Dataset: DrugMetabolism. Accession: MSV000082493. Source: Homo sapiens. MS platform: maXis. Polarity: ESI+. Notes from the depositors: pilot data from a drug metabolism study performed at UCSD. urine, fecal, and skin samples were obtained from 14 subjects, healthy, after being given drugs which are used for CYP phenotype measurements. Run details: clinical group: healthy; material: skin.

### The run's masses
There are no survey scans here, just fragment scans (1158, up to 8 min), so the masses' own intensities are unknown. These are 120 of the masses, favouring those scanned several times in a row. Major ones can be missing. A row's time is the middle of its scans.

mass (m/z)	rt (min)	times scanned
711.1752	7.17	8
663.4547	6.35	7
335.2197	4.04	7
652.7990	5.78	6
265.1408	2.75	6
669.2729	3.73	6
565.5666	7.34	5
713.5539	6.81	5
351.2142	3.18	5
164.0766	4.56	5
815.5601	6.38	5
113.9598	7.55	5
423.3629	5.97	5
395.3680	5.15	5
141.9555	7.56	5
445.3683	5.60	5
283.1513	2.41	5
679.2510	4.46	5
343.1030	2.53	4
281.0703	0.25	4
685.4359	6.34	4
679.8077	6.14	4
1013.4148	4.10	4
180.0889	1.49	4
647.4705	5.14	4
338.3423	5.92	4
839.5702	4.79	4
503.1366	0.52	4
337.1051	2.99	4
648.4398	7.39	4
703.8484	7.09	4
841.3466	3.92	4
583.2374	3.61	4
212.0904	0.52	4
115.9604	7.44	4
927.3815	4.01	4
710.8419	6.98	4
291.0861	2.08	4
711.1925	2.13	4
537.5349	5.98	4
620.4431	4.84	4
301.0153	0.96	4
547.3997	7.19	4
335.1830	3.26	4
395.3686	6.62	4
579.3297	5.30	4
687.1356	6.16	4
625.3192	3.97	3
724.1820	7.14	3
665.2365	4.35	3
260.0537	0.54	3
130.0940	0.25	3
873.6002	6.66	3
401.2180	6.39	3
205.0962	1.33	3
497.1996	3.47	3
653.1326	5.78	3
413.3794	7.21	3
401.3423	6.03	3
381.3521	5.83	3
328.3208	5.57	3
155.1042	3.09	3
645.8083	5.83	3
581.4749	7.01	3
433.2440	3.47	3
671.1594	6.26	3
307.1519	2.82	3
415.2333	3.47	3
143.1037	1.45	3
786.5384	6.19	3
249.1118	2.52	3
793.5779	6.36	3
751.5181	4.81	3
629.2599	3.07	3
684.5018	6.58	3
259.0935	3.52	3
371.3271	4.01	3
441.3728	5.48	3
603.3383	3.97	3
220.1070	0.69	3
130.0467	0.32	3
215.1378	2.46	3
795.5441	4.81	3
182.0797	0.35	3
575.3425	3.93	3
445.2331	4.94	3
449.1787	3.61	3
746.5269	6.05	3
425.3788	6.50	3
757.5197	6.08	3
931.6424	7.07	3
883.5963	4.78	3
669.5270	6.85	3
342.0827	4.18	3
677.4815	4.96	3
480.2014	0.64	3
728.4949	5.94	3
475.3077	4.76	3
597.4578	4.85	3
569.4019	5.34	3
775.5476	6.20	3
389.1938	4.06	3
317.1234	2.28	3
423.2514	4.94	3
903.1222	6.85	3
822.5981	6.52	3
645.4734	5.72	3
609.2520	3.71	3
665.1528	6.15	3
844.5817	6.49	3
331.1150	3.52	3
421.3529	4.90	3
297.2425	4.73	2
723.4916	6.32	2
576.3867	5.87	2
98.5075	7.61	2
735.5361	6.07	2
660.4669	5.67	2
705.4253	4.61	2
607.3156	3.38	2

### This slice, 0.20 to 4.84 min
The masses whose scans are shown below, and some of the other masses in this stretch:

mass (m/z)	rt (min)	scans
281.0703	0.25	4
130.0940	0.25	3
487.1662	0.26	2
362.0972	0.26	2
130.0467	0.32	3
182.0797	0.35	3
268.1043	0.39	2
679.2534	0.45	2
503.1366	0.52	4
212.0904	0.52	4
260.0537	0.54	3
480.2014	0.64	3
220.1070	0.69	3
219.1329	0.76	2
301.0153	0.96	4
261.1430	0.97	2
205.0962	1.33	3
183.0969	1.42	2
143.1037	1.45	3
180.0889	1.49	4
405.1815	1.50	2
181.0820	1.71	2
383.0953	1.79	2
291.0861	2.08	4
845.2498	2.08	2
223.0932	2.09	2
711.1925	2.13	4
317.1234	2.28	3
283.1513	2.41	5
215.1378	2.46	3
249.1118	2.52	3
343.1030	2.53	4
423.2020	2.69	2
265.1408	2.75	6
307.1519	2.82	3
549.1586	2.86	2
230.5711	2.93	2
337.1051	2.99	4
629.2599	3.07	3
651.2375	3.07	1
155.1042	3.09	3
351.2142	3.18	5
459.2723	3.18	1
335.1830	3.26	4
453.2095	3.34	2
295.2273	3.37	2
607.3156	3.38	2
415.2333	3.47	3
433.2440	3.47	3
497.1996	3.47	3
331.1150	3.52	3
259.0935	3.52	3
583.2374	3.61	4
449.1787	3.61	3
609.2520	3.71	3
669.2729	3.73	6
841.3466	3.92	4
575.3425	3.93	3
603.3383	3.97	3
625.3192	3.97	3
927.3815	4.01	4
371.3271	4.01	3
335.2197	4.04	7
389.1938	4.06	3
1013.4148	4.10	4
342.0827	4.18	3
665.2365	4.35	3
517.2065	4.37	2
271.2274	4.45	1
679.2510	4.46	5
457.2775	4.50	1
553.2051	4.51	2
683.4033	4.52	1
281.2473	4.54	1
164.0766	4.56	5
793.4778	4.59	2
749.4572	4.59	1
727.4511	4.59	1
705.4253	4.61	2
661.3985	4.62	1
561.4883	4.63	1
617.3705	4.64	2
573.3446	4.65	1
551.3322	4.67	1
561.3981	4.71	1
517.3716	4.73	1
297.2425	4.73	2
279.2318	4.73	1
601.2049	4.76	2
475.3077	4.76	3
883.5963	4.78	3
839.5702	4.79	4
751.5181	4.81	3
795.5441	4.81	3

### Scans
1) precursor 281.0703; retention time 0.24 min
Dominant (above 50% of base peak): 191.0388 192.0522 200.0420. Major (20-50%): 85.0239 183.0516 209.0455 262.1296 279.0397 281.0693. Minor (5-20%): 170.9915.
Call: Reads as calcium adduct ion (CaC12H17O5+).

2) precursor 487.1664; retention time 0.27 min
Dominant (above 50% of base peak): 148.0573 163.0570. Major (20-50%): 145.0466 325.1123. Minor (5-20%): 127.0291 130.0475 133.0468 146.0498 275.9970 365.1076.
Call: The ion is C18H31O15+. Some main peaks are unassigned, so the spectrum may be mixed.

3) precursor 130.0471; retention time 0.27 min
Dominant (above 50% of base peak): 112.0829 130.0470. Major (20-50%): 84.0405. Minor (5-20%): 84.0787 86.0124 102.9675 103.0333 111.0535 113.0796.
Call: Tentative composition C3H9NNaO3+. This scan alone may not settle the call.

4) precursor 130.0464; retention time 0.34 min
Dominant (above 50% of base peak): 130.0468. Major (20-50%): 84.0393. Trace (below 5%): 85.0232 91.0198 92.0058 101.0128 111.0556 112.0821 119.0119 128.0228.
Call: The ion is C3H9NNaO3+. This scan alone may not settle the call.

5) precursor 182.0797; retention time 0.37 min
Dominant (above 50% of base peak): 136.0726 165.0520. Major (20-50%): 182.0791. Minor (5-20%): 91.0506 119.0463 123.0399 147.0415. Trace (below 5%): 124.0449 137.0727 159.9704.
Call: Tentative composition C9H12NO3+. This scan alone may not settle the call.

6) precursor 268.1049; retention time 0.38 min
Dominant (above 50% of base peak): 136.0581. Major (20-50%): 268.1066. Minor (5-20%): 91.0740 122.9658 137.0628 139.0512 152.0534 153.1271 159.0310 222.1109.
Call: By mass alone: 91.0740 C4H11O2+. No formula scored well. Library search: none.

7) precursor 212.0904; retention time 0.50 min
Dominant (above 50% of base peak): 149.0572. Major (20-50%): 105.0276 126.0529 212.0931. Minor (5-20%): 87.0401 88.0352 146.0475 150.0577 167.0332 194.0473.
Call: Tentative composition C10H14NO4+. Some main peaks are unassigned, so the spectrum may be mixed.

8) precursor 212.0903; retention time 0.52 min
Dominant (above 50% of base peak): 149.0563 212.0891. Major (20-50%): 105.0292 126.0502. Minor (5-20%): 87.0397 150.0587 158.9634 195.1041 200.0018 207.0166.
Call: Likely formula C10H10O4 ([M+NH4]+, ion C10H14NO4+). Some main peaks are unassigned, so the spectrum may be mixed.

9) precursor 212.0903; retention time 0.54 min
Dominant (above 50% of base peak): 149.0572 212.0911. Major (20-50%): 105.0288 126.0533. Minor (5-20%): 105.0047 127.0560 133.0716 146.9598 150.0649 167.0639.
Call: Tentative composition C10H14NO4+. Some main peaks are unassigned, so the spectrum may be mixed.

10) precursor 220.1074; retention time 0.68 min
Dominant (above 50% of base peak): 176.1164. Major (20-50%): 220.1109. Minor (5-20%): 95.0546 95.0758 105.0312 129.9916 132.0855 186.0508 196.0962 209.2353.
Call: Mass differences fit CO2 to 176.1164. Ranked ion formulas (unconfirmed): C11H14N3O2+ 0.20. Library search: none.

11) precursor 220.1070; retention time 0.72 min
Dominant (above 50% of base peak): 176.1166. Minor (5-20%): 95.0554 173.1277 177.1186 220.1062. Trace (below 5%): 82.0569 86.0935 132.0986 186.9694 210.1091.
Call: Mass differences fit CO2 to 176.1166. Ranked ion formulas (unconfirmed): C11H14N3O2+ 0.30. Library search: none.

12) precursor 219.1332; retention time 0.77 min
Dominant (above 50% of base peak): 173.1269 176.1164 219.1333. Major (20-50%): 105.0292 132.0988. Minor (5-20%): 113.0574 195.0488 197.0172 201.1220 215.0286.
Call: Tentative composition C9H19N2O4+.
Annotated peaks:
m/z 105.0292 C2H5N2O3+
m/z 173.1269 C8H17N2O2+ loss of CH2O2
m/z 201.1220 C9H17N2O3+ loss of H2O
m/z 219.1333 C9H19N2O4+ (precursor)
Candidates for C9H18N2O4 [M+H]+, with the chance of each:
Serylleucine, CC(C)CC(NC(=O)C(N)CO)C(=O)O: 0.25
CC(C)CC(NC(=O)C(O)CN)C(=O)O: 0.12
none of these: 0.63

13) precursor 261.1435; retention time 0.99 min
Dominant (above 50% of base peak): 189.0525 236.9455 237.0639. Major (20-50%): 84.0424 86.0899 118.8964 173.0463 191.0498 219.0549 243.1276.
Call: Tentative composition C11H21N2O5+. This scan alone may not settle the call.

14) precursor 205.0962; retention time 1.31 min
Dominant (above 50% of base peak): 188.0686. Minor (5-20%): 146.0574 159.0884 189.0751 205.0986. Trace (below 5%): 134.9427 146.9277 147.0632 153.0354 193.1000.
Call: Tentatively Tryptophan, NC(Cc1c[nH]c2ccccc12)C(=O)O (C11H12N2O2, [M+H]+). This scan alone may not settle the call.
Annotated peaks:
m/z 188.0686 C11H10NO2+ loss of NH3
m/z 205.0986 C11H13N2O2+ (precursor)
Candidates for C11H12N2O2 [M+H]+, with the chance of each:
Tryptophan, NC(Cc1c[nH]c2ccccc12)C(=O)O: 0.69
none of these: 0.31

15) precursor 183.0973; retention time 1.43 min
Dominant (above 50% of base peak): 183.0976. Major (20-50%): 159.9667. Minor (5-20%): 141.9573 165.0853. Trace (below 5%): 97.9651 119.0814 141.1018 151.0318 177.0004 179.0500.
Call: Reads as inorganic or metal-containing ion. This scan alone may not settle the call.

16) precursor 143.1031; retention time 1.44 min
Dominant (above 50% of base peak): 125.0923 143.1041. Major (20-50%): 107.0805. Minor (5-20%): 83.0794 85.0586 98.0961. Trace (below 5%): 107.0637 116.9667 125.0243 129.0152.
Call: Tentative composition C6H16NaO2+. Another ion of the same compound would help confirm this.
Annotated peaks:
m/z 125.0923 C6H14NaO+ loss of H2O
m/z 143.1041 C6H16NaO2+ (precursor)

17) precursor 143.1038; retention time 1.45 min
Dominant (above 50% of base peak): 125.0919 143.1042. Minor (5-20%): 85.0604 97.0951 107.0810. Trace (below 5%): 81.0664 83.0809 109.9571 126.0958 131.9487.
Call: Tentative composition C6H16NaO2+. Another ion of the same compound would help confirm this.
Annotated peaks:
m/z 125.0919 C6H14NaO+ loss of H2O
m/z 143.1042 C6H16NaO2+ (precursor)

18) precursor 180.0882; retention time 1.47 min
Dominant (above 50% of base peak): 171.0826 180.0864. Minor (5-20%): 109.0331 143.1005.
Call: The ion is C6H14NO5+. May be an in-source fragment. Some main peaks are unassigned, so the spectrum may be mixed.

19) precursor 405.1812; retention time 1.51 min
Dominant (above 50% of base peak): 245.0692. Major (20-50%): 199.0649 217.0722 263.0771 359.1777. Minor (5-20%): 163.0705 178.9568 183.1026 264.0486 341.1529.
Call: Tentative composition C24H25N2O4+. This scan alone may not settle the call.
Annotated peaks:
m/z 163.0705 C5H11N2O4+
m/z 245.0692 C16H9N2O+
m/z 359.1777 C23H23N2O2+ loss of CH2O2

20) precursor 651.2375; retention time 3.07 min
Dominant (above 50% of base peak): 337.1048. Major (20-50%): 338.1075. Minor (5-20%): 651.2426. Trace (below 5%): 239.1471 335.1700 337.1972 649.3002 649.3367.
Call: Likely formula C33H40O12 ([M+Na]+, ion C33H40NaO12+). Another ion of the same compound would help confirm this.

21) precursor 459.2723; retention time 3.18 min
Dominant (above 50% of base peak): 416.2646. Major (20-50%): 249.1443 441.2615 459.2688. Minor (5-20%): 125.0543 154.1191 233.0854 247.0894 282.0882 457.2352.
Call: Mass differences fit H2O to 441.2615, HNCO to 416.2646. No formula scored well. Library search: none.

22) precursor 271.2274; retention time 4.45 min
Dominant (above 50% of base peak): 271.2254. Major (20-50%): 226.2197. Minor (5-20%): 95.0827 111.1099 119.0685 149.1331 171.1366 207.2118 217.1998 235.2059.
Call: Tentative composition C16H31O3+. This scan alone may not settle the call.

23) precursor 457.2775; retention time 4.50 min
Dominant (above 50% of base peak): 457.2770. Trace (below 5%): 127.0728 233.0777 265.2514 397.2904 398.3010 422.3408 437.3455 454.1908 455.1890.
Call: The ion is C22H42NaO8+. Another ion of the same compound would help confirm this.

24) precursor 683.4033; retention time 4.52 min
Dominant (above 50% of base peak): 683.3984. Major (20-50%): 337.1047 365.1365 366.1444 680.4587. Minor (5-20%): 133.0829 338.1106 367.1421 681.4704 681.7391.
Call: Tentative composition C42H55N2O6+. Another ion of the same compound would help confirm this.
Annotated peaks:
m/z 337.1047 C20H17O5+
m/z 365.1365 C22H21O5+
m/z 683.3984 C42H55N2O6+ (precursor)

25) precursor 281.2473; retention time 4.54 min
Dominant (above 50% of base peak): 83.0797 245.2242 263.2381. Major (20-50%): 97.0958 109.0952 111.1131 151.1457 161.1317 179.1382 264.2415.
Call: Tentatively the lipid FA 18:2 (C18H32O2, [M+H]+). Some main peaks are unassigned, so the spectrum may be mixed.

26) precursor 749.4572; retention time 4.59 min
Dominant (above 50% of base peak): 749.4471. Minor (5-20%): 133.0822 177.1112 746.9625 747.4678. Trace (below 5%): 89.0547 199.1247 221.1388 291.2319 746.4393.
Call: No formula scored well. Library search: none.

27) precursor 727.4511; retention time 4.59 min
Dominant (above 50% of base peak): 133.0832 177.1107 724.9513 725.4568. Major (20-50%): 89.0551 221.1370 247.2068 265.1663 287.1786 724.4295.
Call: Tentative composition C37H68NaO12+. This spectrum alone may not be enough to confirm it.

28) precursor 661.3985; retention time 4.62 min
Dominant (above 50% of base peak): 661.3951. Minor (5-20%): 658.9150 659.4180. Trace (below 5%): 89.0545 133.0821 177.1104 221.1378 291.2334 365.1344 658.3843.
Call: Tentative composition C30H61O15+.

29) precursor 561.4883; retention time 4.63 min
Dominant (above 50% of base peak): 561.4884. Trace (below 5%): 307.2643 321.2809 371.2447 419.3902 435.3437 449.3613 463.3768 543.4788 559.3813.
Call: Tentative composition C36H65O4+. This scan alone may not settle the call.
Annotated peaks:
m/z 307.2643 C20H35O2+
m/z 419.3902 C28H51O2+
m/z 435.3437 C27H47O4+
m/z 449.3613 C28H49O4+
m/z 463.3768 C29H51O4+ loss of C7H14
m/z 543.4788 C36H63O3+ loss of H2O
m/z 561.4884 C36H65O4+ (precursor)

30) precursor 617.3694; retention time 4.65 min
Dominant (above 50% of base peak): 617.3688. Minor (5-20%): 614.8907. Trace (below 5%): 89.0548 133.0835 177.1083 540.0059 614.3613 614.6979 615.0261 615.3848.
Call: Tentative composition C28H57O14+. This scan alone may not settle the call.

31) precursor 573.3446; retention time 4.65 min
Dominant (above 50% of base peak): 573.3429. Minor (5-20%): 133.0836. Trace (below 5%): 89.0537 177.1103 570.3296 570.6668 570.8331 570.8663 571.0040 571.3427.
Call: No formula scored well. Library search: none.

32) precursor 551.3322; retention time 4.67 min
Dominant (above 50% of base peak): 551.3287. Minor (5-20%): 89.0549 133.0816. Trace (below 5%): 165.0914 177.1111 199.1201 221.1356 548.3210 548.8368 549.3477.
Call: No formula scored well. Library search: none.

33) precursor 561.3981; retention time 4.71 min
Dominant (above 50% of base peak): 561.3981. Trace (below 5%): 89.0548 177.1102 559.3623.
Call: Tentative composition C28H58NaO9+.

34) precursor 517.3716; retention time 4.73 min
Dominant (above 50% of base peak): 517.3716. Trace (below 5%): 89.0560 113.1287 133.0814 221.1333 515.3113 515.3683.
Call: Tentative composition C26H54NaO8+. This scan alone may not settle the call.

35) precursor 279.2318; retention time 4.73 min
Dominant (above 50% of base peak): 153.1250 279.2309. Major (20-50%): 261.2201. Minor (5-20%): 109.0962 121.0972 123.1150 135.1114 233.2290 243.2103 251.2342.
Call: Tentatively the lipid FA 18:2;O (C18H32O3, [M+H-H2O]+).
Annotated peaks:
m/z 123.1150 C9H15+
m/z 153.1250 C10H17O+
m/z 243.2103 C18H27+ loss of 2 H2O
m/z 251.2342 C17H31O+ loss of CO
m/z 261.2201 C18H29O+ loss of H2O
m/z 279.2309 C18H31O2+ (precursor)

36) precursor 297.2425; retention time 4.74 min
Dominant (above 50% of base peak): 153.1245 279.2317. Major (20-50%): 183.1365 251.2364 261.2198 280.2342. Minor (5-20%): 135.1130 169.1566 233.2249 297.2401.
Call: Appears at about the same time as scan 35, and together they fit one molecule, C18H32O3, as [M+H-H2O]+ there and [M+H]+ here. That would make the ion C18H33O3+.
Annotated peaks:
m/z 169.1566 C11H21O+
m/z 183.1365 C11H19O2+
m/z 233.2249 C17H29+ loss of CH2O2 + H2O
m/z 251.2364 C17H31O+ loss of CH2O2
m/z 261.2198 C18H29O+ loss of 2 H2O
m/z 279.2317 C18H31O2+ loss of H2O
m/z 297.2401 C18H33O3+ (precursor)

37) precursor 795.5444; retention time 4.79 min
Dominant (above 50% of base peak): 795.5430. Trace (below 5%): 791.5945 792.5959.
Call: Tentative composition C39H80NaO14+. Another ion of the same compound would help confirm this.

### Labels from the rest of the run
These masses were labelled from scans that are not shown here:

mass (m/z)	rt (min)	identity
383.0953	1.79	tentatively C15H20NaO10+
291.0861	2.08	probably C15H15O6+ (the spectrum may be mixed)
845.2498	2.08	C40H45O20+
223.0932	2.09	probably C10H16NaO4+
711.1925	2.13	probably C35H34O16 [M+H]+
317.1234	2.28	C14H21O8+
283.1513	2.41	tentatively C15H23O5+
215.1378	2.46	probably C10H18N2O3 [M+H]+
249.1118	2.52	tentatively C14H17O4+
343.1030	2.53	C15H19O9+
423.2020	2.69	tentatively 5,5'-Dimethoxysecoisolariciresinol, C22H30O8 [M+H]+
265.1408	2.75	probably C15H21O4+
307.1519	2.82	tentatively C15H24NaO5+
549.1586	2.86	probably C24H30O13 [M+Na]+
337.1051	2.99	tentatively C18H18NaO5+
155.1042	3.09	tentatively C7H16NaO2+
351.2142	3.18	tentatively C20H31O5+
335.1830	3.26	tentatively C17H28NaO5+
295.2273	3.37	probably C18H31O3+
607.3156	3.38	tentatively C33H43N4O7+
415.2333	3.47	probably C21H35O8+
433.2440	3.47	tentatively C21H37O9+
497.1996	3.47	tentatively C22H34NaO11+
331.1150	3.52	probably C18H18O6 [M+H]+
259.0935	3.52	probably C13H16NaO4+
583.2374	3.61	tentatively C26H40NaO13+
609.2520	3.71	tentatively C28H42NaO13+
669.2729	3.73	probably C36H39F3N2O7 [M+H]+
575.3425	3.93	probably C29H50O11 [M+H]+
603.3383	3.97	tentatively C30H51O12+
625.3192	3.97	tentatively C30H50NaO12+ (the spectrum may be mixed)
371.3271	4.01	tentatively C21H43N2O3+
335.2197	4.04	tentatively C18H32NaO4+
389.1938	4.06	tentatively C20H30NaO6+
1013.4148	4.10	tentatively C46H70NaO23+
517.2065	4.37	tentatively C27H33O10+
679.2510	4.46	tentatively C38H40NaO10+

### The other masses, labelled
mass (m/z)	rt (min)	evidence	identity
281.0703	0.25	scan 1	probably a calcium adduct ion
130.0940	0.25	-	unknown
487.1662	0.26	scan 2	probably C18H31O15+ (the spectrum may be mixed)
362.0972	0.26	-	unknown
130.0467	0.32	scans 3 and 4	tentatively C3H9NNaO3+
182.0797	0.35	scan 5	tentatively C9H12NO3+
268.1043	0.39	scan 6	unknown
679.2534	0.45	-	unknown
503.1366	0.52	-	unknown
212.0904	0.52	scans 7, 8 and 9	probably C10H10O4 [M+NH4]+ (the spectrum may be mixed)
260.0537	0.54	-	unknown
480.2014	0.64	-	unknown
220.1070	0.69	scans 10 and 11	unknown
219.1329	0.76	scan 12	tentatively C9H19N2O4+
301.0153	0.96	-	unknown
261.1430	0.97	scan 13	tentatively C11H21N2O5+
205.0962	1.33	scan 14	tentatively Tryptophan, C11H12N2O2 [M+H]+
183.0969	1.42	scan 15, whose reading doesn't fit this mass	unknown
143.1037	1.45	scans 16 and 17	tentatively C6H16NaO2+
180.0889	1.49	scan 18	probably C6H14NO5+ (the spectrum may be mixed)
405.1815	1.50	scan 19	tentatively C24H25N2O4+
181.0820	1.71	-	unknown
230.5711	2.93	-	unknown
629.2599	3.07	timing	probably [M+H]+ of the molecule that gives 651.2375 (C33H40O12)
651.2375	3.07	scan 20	probably C33H40O12 [M+Na]+
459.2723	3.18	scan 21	unknown
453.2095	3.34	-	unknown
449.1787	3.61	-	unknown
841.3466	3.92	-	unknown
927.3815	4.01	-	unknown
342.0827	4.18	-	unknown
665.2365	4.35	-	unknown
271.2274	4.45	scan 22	tentatively C16H31O3+
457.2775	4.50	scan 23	probably C22H42NaO8+
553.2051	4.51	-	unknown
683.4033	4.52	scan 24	tentatively C42H55N2O6+
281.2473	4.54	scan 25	tentatively FA 18:2, C18H32O2 [M+H]+ (the spectrum may be mixed)
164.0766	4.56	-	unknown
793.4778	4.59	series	probably a PEG-type polymer or detergent, in a series 44.026 Da apart in neutral mass
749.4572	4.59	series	probably a PEG-type polymer or detergent, in a series 44.026 Da apart in neutral mass
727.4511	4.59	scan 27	tentatively C37H68NaO12+
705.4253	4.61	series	probably a PEG-type polymer or detergent, in a series 44.026 Da apart in neutral mass
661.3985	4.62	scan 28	tentatively C30H61O15+, in a PEG-type series, so probably a contaminant
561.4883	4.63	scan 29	tentatively C36H65O4+
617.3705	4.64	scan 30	tentatively C28H57O14+, in a PEG-type series, so probably a contaminant
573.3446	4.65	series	probably a PEG-type polymer or detergent, in a series 44.026 Da apart in neutral mass
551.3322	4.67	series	probably a PEG-type polymer or detergent, in a series 44.026 Da apart in neutral mass
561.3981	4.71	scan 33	tentatively C28H58NaO9+
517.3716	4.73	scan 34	tentatively C26H54NaO8+
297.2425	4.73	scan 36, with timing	probably [M+H]+ of the molecule that gives 279.2318 (tentatively FA 18:2;O)
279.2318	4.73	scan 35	tentatively FA 18:2;O, C18H32O3 [M+H-H2O]+
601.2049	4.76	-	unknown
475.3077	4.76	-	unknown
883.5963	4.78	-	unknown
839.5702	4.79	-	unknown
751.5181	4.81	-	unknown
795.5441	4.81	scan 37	tentatively C39H80NaO14+

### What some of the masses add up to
- At 3.07 min, 2 masses probably come from one molecule, C33H40O12: 651.2375 [M+Na]+ and 629.2599 [M+H]+.
- At 4.73 min, 2 masses probably come from one molecule, tentatively FA 18:2;O (C18H32O3): 279.2318 [M+H-H2O]+ and 297.2425 [M+H]+.